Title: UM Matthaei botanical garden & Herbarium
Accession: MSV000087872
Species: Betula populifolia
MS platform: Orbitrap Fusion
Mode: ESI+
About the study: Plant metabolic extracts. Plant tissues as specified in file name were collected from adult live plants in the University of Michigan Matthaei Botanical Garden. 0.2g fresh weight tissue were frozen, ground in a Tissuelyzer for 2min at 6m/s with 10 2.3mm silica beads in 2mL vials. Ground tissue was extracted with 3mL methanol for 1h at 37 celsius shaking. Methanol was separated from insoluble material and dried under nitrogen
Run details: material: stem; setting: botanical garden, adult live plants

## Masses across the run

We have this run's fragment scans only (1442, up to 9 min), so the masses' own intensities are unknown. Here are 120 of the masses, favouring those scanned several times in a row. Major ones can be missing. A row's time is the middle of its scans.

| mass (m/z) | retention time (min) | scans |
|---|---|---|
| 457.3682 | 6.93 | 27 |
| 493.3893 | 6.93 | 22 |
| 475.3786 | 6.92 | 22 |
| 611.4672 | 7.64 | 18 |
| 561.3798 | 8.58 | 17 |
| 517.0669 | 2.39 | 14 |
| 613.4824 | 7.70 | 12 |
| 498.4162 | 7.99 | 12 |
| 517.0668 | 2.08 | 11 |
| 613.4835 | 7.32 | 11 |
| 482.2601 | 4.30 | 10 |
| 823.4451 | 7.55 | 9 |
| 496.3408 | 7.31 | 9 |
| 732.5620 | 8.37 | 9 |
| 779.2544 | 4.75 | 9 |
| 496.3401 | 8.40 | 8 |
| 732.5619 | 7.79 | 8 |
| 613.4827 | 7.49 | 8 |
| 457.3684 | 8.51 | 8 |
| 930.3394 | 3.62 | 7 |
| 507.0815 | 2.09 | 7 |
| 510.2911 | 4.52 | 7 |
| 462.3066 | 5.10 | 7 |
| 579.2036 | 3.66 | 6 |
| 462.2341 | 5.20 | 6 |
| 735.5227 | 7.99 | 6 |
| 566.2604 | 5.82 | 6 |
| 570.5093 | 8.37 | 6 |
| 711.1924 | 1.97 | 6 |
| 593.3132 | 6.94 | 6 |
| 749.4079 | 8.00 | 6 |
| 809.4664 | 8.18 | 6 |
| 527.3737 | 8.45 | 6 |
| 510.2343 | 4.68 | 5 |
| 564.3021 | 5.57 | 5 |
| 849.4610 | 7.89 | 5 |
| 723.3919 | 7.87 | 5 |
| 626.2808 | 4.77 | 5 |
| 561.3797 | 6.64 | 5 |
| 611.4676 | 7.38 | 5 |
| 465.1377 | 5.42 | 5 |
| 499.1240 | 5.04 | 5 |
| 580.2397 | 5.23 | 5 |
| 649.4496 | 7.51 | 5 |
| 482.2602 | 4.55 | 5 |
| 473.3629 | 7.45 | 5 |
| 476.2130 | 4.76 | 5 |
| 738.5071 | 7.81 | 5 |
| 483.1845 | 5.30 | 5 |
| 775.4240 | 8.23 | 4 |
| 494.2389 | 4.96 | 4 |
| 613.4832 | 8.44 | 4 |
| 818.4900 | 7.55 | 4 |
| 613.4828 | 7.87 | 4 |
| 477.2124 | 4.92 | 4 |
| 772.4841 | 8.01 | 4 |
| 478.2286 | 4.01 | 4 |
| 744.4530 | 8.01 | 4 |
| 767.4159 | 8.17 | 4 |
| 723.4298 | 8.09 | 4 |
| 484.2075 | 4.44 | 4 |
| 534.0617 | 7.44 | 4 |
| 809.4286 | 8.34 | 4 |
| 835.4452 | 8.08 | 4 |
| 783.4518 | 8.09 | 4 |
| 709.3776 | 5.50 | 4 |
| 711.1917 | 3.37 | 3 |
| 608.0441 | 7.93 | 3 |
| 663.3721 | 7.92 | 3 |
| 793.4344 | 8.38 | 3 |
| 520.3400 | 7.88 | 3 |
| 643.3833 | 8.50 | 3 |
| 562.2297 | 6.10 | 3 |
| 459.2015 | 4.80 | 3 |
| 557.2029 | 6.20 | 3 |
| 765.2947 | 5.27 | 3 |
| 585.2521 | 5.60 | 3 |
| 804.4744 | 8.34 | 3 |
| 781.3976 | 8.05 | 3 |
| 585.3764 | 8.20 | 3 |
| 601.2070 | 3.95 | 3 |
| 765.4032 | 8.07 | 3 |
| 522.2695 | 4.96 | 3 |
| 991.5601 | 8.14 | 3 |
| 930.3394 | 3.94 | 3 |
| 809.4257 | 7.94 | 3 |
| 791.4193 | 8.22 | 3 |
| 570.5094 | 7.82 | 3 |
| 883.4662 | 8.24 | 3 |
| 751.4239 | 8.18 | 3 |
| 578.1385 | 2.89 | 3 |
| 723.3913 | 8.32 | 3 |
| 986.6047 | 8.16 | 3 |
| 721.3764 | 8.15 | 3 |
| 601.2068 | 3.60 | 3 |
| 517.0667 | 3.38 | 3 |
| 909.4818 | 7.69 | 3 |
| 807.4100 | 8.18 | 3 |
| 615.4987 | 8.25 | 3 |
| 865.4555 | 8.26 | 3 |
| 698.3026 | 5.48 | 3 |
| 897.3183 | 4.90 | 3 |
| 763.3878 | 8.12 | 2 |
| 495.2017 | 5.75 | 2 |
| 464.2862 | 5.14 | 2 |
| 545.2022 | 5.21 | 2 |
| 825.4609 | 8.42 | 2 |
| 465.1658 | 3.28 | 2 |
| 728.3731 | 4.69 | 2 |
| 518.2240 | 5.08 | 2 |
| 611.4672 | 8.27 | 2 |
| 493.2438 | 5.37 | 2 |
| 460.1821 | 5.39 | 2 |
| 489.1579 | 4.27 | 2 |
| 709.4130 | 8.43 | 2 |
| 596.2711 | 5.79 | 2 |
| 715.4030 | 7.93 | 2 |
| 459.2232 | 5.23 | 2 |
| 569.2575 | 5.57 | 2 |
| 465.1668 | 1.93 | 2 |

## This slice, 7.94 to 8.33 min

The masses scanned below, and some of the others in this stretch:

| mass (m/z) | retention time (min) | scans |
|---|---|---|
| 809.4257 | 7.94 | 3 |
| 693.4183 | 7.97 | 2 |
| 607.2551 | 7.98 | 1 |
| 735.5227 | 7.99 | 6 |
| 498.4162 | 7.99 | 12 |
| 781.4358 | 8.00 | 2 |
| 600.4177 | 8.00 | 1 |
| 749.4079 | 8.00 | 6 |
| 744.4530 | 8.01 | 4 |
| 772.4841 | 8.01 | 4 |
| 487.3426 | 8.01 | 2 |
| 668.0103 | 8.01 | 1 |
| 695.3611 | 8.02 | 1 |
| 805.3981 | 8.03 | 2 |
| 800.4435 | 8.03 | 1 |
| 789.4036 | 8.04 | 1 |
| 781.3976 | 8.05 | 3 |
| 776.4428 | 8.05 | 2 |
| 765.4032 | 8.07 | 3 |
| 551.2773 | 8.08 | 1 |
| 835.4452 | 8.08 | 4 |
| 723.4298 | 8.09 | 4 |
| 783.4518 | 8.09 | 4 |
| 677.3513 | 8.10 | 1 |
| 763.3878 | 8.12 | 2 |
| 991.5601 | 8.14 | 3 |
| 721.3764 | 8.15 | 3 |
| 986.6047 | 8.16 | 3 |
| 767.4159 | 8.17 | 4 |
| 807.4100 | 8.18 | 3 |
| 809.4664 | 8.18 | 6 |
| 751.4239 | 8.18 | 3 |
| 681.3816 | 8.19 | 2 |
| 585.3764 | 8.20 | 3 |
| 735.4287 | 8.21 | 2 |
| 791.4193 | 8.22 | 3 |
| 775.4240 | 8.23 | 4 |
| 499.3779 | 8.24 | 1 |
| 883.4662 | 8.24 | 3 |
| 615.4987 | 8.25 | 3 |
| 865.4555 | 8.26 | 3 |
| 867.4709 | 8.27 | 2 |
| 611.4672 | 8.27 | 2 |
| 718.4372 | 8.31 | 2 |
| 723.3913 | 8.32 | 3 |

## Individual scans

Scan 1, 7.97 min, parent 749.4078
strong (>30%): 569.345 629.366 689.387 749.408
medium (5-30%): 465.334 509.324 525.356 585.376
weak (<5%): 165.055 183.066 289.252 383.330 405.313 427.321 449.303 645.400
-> Ion C38H62NaO13+, likely [M+Na]+ of C38H62O13; structure open. (p = 0.86).
Peak formulas, by exact mass:
  749.408 precursor
  689.387 C36H58NaO11+ (loss of C2H4O2)
  569.345 C32H50NaO7+ (loss of C6H12O6)
  509.324 C30H46NaO5+
  465.334 C29H46NaO3+
  449.303 C28H42NaO3+
  427.321 C28H43O3+

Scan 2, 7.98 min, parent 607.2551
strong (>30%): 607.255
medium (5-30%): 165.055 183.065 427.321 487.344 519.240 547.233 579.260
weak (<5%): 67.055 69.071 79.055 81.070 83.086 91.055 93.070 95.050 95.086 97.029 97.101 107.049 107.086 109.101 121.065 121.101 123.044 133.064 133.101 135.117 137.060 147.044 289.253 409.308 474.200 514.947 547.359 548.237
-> Ion C35H35N4O6+, likely [M+H]+ of C35H34N4O6; structure open. This scan alone may not settle the call. (p = 0.72).
Peak formulas, by exact mass:
  607.255 precursor
  579.260 C34H35N4O5+ (loss of CO)
  547.233 C33H31N4O4+ (loss of C2H4O2)
  519.240 C32H31N4O3+ (loss of C3H4O3)
  183.065 C9H11O4+
  165.055 C9H9O3+
  147.044 C9H7O2+
  137.060 C8H9O2+
  135.117 C10H15+
  133.101 C10H13+
  133.064 C9H9O+
  123.044 C7H7O2+
  121.101 C9H13+
  121.065 C8H9O+
  109.101 C8H13+
  107.086 C8H11+
  107.049 C7H7O+
  97.101 C7H13+
  97.029 C5H5O2+
  95.086 C7H11+
  95.050 C6H7O+
  93.070 C7H9+
  91.055 C7H7+
  83.086 C6H11+
  81.070 C6H9+
  79.055 C6H7+
  69.071 C5H9+
  67.055 C5H7+

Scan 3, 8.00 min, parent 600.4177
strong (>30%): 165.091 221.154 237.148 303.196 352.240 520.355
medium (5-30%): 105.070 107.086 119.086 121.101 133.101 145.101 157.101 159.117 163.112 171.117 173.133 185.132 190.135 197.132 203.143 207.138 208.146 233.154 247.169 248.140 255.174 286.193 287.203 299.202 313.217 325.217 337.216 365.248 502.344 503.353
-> Fragments with one fitting formula: 173.133 C13H17+, 171.117 C13H15+, 159.117 C12H15+, 157.101 C12H13+, 145.101 C11H13+, 133.101 C10H13+, 121.101 C9H13+, 119.086 C9H11+, 107.086 C8H11+, 105.070 C8H9+. Formula candidates: C36H59NO4P+, score 0.23. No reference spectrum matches.

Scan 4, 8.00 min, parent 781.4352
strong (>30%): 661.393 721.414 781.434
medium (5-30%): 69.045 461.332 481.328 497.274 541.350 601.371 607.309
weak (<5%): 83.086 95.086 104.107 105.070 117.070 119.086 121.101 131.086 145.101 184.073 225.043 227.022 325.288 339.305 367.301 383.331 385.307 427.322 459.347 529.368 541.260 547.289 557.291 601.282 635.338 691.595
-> Losses from the precursor: C2H4O2 to 721.414, C6H12O6 to 601.371. Fragments with one fitting formula: 145.101 C11H13+, 104.107 C5H14NO+, 69.045 C3H5N2+. No confident formula. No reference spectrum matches.

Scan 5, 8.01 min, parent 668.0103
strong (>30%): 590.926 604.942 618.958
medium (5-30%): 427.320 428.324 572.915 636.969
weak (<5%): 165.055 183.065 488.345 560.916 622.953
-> Reads as inorganic or metal-containing ion. (p = 0.80)

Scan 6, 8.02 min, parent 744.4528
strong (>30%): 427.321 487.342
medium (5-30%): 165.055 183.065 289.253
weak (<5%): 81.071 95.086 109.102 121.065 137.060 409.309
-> Elutes with scan 1, and the two masses fit one molecule, C38H62O13, as [M+Na]+ there and [M+NH4]+ here. The ion is then C38H66NO13+.
Peak formulas, by exact mass:
  487.342 C30H47O5+
  427.321 C28H43O3+
  289.253 C20H33O+
  183.065 C9H11O4+
  165.055 C9H9O3+

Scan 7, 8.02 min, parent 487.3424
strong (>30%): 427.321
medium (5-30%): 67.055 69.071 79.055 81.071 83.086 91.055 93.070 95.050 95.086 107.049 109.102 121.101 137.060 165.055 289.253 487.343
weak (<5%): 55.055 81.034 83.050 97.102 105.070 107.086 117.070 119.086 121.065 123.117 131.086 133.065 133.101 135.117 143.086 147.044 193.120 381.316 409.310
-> The ion is C30H47O5+. (p = 1.00).
Peak formulas, by exact mass:
  487.343 precursor
  427.321 C28H43O3+ (loss of C2H4O2)
  289.253 C20H33O+ (loss of C10H14O4)
  165.055 C9H9O3+
  137.060 C8H9O2+
  135.117 C10H15+
  131.086 C10H11+
  121.101 C9H13+
  121.065 C8H9O+
  109.102 C8H13+
  107.049 C7H7O+
  97.102 C7H13+
  95.086 C7H11+
  95.050 C6H7O+
  93.070 C7H9+
  91.055 C7H7+
  83.086 C6H11+
  81.071 C6H9+
  79.055 C6H7+
  69.071 C5H9+
  67.055 C5H7+

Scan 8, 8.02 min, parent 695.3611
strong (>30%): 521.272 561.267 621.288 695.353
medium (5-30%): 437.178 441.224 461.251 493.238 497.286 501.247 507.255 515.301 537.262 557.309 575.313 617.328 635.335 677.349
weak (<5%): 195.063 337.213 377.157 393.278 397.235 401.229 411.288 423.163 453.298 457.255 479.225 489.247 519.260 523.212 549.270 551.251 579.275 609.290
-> Ion formula probably C34H56NaO13+. This ion alone may not settle the call. (p = 0.76).
Peak formulas, by exact mass:
  677.349 C34H54NaO12+ (loss of H2O)
  621.288 C30H46NaO12+ (loss of C4H10O)
  617.328 C32H50NaO10+ (loss of C2H6O3)
  561.267 C28H42NaO10+ (loss of C6H14O3)
  515.301 C28H44NaO7+ (loss of C6H12O6)
  507.255 C25H40NaO9+ (loss of C9H16O4)
  501.247 C26H38NaO8+ (loss of C8H18O5)
  497.286 C28H42NaO6+ (loss of C6H14O7)
  479.225 C23H36NaO9+
  461.251 C24H38NaO7+
  441.224 C24H34NaO6+
  437.178 C20H30NaO9+

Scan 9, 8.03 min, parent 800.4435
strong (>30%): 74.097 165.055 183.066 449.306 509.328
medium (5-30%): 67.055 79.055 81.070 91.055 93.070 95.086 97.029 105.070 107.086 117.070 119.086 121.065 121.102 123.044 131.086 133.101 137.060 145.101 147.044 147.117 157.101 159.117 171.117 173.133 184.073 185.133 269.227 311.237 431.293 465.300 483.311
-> Fragments with one fitting formula: 173.133 C13H17+, 171.117 C13H15+, 159.117 C12H15+, 157.101 C12H13+, 147.117 C11H15+, 145.101 C11H13+, 133.101 C10H13+, 131.086 C10H11+, 121.102 C9H13+, 121.065 C8H9O+, 119.086 C9H11+, 117.070 C9H9+, 107.086 C8H11+, 105.070 C8H9+, 97.029 C5H5O2+, 95.086 C7H11+, 93.070 C7H9+, 91.055 C7H7+, 81.070 C6H9+, 79.055 C6H7+, 74.097 C4H12N+, 67.055 C5H7+. No confident formula. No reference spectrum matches.

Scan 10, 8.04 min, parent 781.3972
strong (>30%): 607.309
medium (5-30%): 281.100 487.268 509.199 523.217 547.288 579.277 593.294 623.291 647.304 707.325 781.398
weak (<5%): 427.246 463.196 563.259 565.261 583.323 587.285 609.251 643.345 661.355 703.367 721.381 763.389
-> Ion formula probably C38H62NaO15+. This ion alone may not settle the call. (p = 0.75).
Peak formulas, by exact mass:
  781.398 precursor
  707.325 C34H52NaO14+ (loss of C4H10O)
  647.304 C32H48NaO12+ (loss of C6H14O3)
  609.251 C28H42NaO13+ (loss of C10H20O2)
  579.277 C28H44NaO11+
  509.199 C23H34NaO11+
  281.100 C12H18NaO6+

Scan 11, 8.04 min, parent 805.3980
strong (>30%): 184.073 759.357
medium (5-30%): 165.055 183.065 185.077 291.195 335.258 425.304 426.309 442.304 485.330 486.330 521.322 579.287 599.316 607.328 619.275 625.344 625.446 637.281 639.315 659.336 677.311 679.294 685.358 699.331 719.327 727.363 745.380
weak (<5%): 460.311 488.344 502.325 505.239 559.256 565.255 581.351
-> Losses from the precursor: C2H6O to 759.357, C2H4O2 to 745.380. No confident formula. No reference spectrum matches.

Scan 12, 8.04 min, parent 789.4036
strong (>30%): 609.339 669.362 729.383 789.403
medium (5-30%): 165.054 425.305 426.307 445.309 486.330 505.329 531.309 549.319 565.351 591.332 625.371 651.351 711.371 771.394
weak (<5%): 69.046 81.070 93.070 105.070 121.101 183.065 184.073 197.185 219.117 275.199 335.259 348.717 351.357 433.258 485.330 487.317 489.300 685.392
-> The ion is C40H62NaO14+. (p = 0.90).
Peak formulas, by exact mass:
  789.403 precursor
  771.394 C40H60NaO13+ (loss of H2O)
  729.383 C38H58NaO12+ (loss of C2H4O2)
  711.371 C38H56NaO11+ (loss of C2H6O3)
  609.339 C34H50NaO8+ (loss of C6H12O6)
  591.332 C34H48NaO7+ (loss of C6H14O7)
  549.319 C32H46NaO6+
  531.309 C32H44NaO5+
  489.300 C30H42NaO4+
  487.317 C31H44NaO3+
  486.330 C28H47NaO5+•
  485.330 C23H49O10+
  335.259 C21H35O3+
  183.065 C9H11O4+
  165.054 C9H9O3+
  121.101 C9H13+
  105.070 C8H9+
  93.070 C7H9+
  81.070 C6H9+

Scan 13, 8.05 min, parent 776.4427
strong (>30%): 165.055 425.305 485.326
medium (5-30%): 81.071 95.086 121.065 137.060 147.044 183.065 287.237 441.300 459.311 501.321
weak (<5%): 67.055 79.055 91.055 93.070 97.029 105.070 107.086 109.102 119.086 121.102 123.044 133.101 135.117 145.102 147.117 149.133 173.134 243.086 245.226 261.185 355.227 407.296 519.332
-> Fragments with one fitting formula: 121.065 C8H9O+, 95.086 C7H11+, 81.071 C6H9+. No confident formula. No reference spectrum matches.

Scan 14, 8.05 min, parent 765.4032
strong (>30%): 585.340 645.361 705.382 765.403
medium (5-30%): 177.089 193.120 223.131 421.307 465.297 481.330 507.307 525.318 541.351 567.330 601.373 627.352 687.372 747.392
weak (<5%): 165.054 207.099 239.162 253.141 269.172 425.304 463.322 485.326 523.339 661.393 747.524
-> Losses from the precursor: H2O to 747.392, C2H4O2 to 705.382, C6H12O6 to 585.340. No confident formula. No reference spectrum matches.

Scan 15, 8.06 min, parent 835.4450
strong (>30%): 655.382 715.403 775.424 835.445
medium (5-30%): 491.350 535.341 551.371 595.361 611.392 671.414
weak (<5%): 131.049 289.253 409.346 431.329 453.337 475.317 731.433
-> Ion C42H68NaO15+, likely [M+Na]+ of C42H68O15; structure open. (p = 0.87).
Peak formulas, by exact mass:
  835.445 precursor
  775.424 C40H64NaO13+ (loss of C2H4O2)
  655.382 C36H56NaO9+ (loss of C6H12O6)
  595.361 C34H52NaO7+
  535.341 C32H48NaO5+
  475.317 C30H44NaO3+

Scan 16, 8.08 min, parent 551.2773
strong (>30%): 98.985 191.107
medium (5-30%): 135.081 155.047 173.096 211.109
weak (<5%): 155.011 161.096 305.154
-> Ion C29H44O8P+, likely [M+H]+ of C29H43O8P; structure open. (p = 0.91).
Peak formulas, by exact mass:
  211.109 C8H20O4P+
  191.107 C12H15O2+
  173.096 C12H13O+
  161.096 C11H13O+
  155.047 C4H12O4P+
  135.081 C9H11O+
  98.985 H4O4P+
Ranked candidates for C29H43O8P [M+H]+:
  CCCCOP(=O)(OCCCC)OCC(O)COc1ccc(C(C)(C)c2ccc(OCC3CO3)cc2)cc1 (in silico), p=20%
  not listed, p=80%

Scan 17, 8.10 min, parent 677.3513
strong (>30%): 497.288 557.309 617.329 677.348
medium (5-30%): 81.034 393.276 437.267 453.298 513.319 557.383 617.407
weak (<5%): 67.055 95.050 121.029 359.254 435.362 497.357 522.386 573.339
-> Ion formula probably C34H54NaO12+. (p = 0.84).
Peak formulas, by exact mass:
  677.348 precursor
  617.329 C32H50NaO10+ (loss of C2H4O2)
  497.288 C28H42NaO6+ (loss of C6H12O6)
  437.267 C26H38NaO4+
  393.276 C25H38NaO2+
  81.034 C5H5O+

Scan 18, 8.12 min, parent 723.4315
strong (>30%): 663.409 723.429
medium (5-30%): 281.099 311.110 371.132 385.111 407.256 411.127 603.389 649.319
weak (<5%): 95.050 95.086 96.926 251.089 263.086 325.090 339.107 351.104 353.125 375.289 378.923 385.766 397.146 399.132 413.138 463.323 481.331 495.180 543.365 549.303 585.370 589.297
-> Ion C37H64NaO12+, likely [M+Na]+ of C37H64O12; structure open. (p = 0.95).
Peak formulas, by exact mass:
  723.429 precursor
  663.409 C35H60NaO10+ (loss of C2H4O2)
  549.303 C28H46NaO9+ (loss of C9H18O3)
  543.365 C31H52NaO6+ (loss of C6H12O6)
  481.331 C29H46NaO4+
  411.127 C17H24NaO10+
  385.111 C15H22NaO10+
  371.132 C15H24NaO9+
  351.104 C15H20NaO8+
  339.107 C16H19O8+
  325.090 C13H18NaO8+
  311.110 C13H20NaO7+
  281.099 C12H18NaO6+
  251.089 C11H16NaO5+

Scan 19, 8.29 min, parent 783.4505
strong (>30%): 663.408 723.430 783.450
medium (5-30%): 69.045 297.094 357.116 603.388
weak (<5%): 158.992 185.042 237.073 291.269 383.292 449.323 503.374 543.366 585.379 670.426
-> Losses from the precursor: C2H4O2 to 723.430, C6H12O6 to 603.388. Fragments with one fitting formula: 69.045 C3H5N2+. No confident formula. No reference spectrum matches.

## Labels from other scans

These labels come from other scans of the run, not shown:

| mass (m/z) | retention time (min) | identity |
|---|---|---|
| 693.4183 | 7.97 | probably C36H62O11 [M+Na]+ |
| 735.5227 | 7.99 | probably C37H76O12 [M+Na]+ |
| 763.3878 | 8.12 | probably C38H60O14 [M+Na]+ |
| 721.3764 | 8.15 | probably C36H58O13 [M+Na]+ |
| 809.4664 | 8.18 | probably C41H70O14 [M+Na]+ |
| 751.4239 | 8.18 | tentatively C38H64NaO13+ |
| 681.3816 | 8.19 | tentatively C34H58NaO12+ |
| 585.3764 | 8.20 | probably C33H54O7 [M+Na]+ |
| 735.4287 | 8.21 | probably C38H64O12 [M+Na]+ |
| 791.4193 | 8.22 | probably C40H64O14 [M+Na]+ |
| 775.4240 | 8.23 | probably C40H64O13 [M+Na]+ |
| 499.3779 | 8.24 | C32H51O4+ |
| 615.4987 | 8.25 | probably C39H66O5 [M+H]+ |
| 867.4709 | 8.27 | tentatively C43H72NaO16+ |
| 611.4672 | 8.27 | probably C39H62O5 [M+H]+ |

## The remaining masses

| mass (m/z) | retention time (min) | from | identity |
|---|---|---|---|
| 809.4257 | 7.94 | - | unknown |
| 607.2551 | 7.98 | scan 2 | probably C35H34N4O6 [M+H]+ |
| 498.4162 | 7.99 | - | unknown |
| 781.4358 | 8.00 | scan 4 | unknown |
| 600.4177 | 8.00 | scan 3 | unknown |
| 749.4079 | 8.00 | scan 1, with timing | probably [M+Na]+ of the molecule that gives 744.4530 (C38H62O13) |
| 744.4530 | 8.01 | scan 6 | probably C38H62O13 [M+NH4]+ |
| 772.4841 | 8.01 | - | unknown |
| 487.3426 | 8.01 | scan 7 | C30H47O5+ |
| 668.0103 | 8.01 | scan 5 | probably an inorganic or metal-containing ion |
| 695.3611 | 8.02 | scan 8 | tentatively C34H56NaO13+ |
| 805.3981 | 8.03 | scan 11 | unknown |
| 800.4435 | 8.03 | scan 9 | unknown |
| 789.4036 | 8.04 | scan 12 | C40H62NaO14+ |
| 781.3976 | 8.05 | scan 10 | tentatively C38H62NaO15+ |
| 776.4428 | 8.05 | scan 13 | unknown |
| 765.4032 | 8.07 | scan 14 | unknown |
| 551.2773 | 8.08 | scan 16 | probably C29H43O8P [M+H]+ |
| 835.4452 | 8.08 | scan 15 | probably C42H68O15 [M+Na]+ |
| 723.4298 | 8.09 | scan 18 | probably C37H64O12 [M+Na]+ |
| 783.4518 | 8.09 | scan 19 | unknown |
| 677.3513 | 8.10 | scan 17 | tentatively C34H54NaO12+ |
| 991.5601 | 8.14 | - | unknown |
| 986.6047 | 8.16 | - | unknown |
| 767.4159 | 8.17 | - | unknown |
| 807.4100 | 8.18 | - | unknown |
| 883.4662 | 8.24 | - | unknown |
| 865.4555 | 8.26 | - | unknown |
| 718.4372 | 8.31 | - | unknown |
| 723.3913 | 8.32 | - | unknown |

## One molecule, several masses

- At 8.01 min, 2 masses probably come from one molecule, C38H62O13: 744.4530 [M+NH4]+ and 749.4079 [M+Na]+.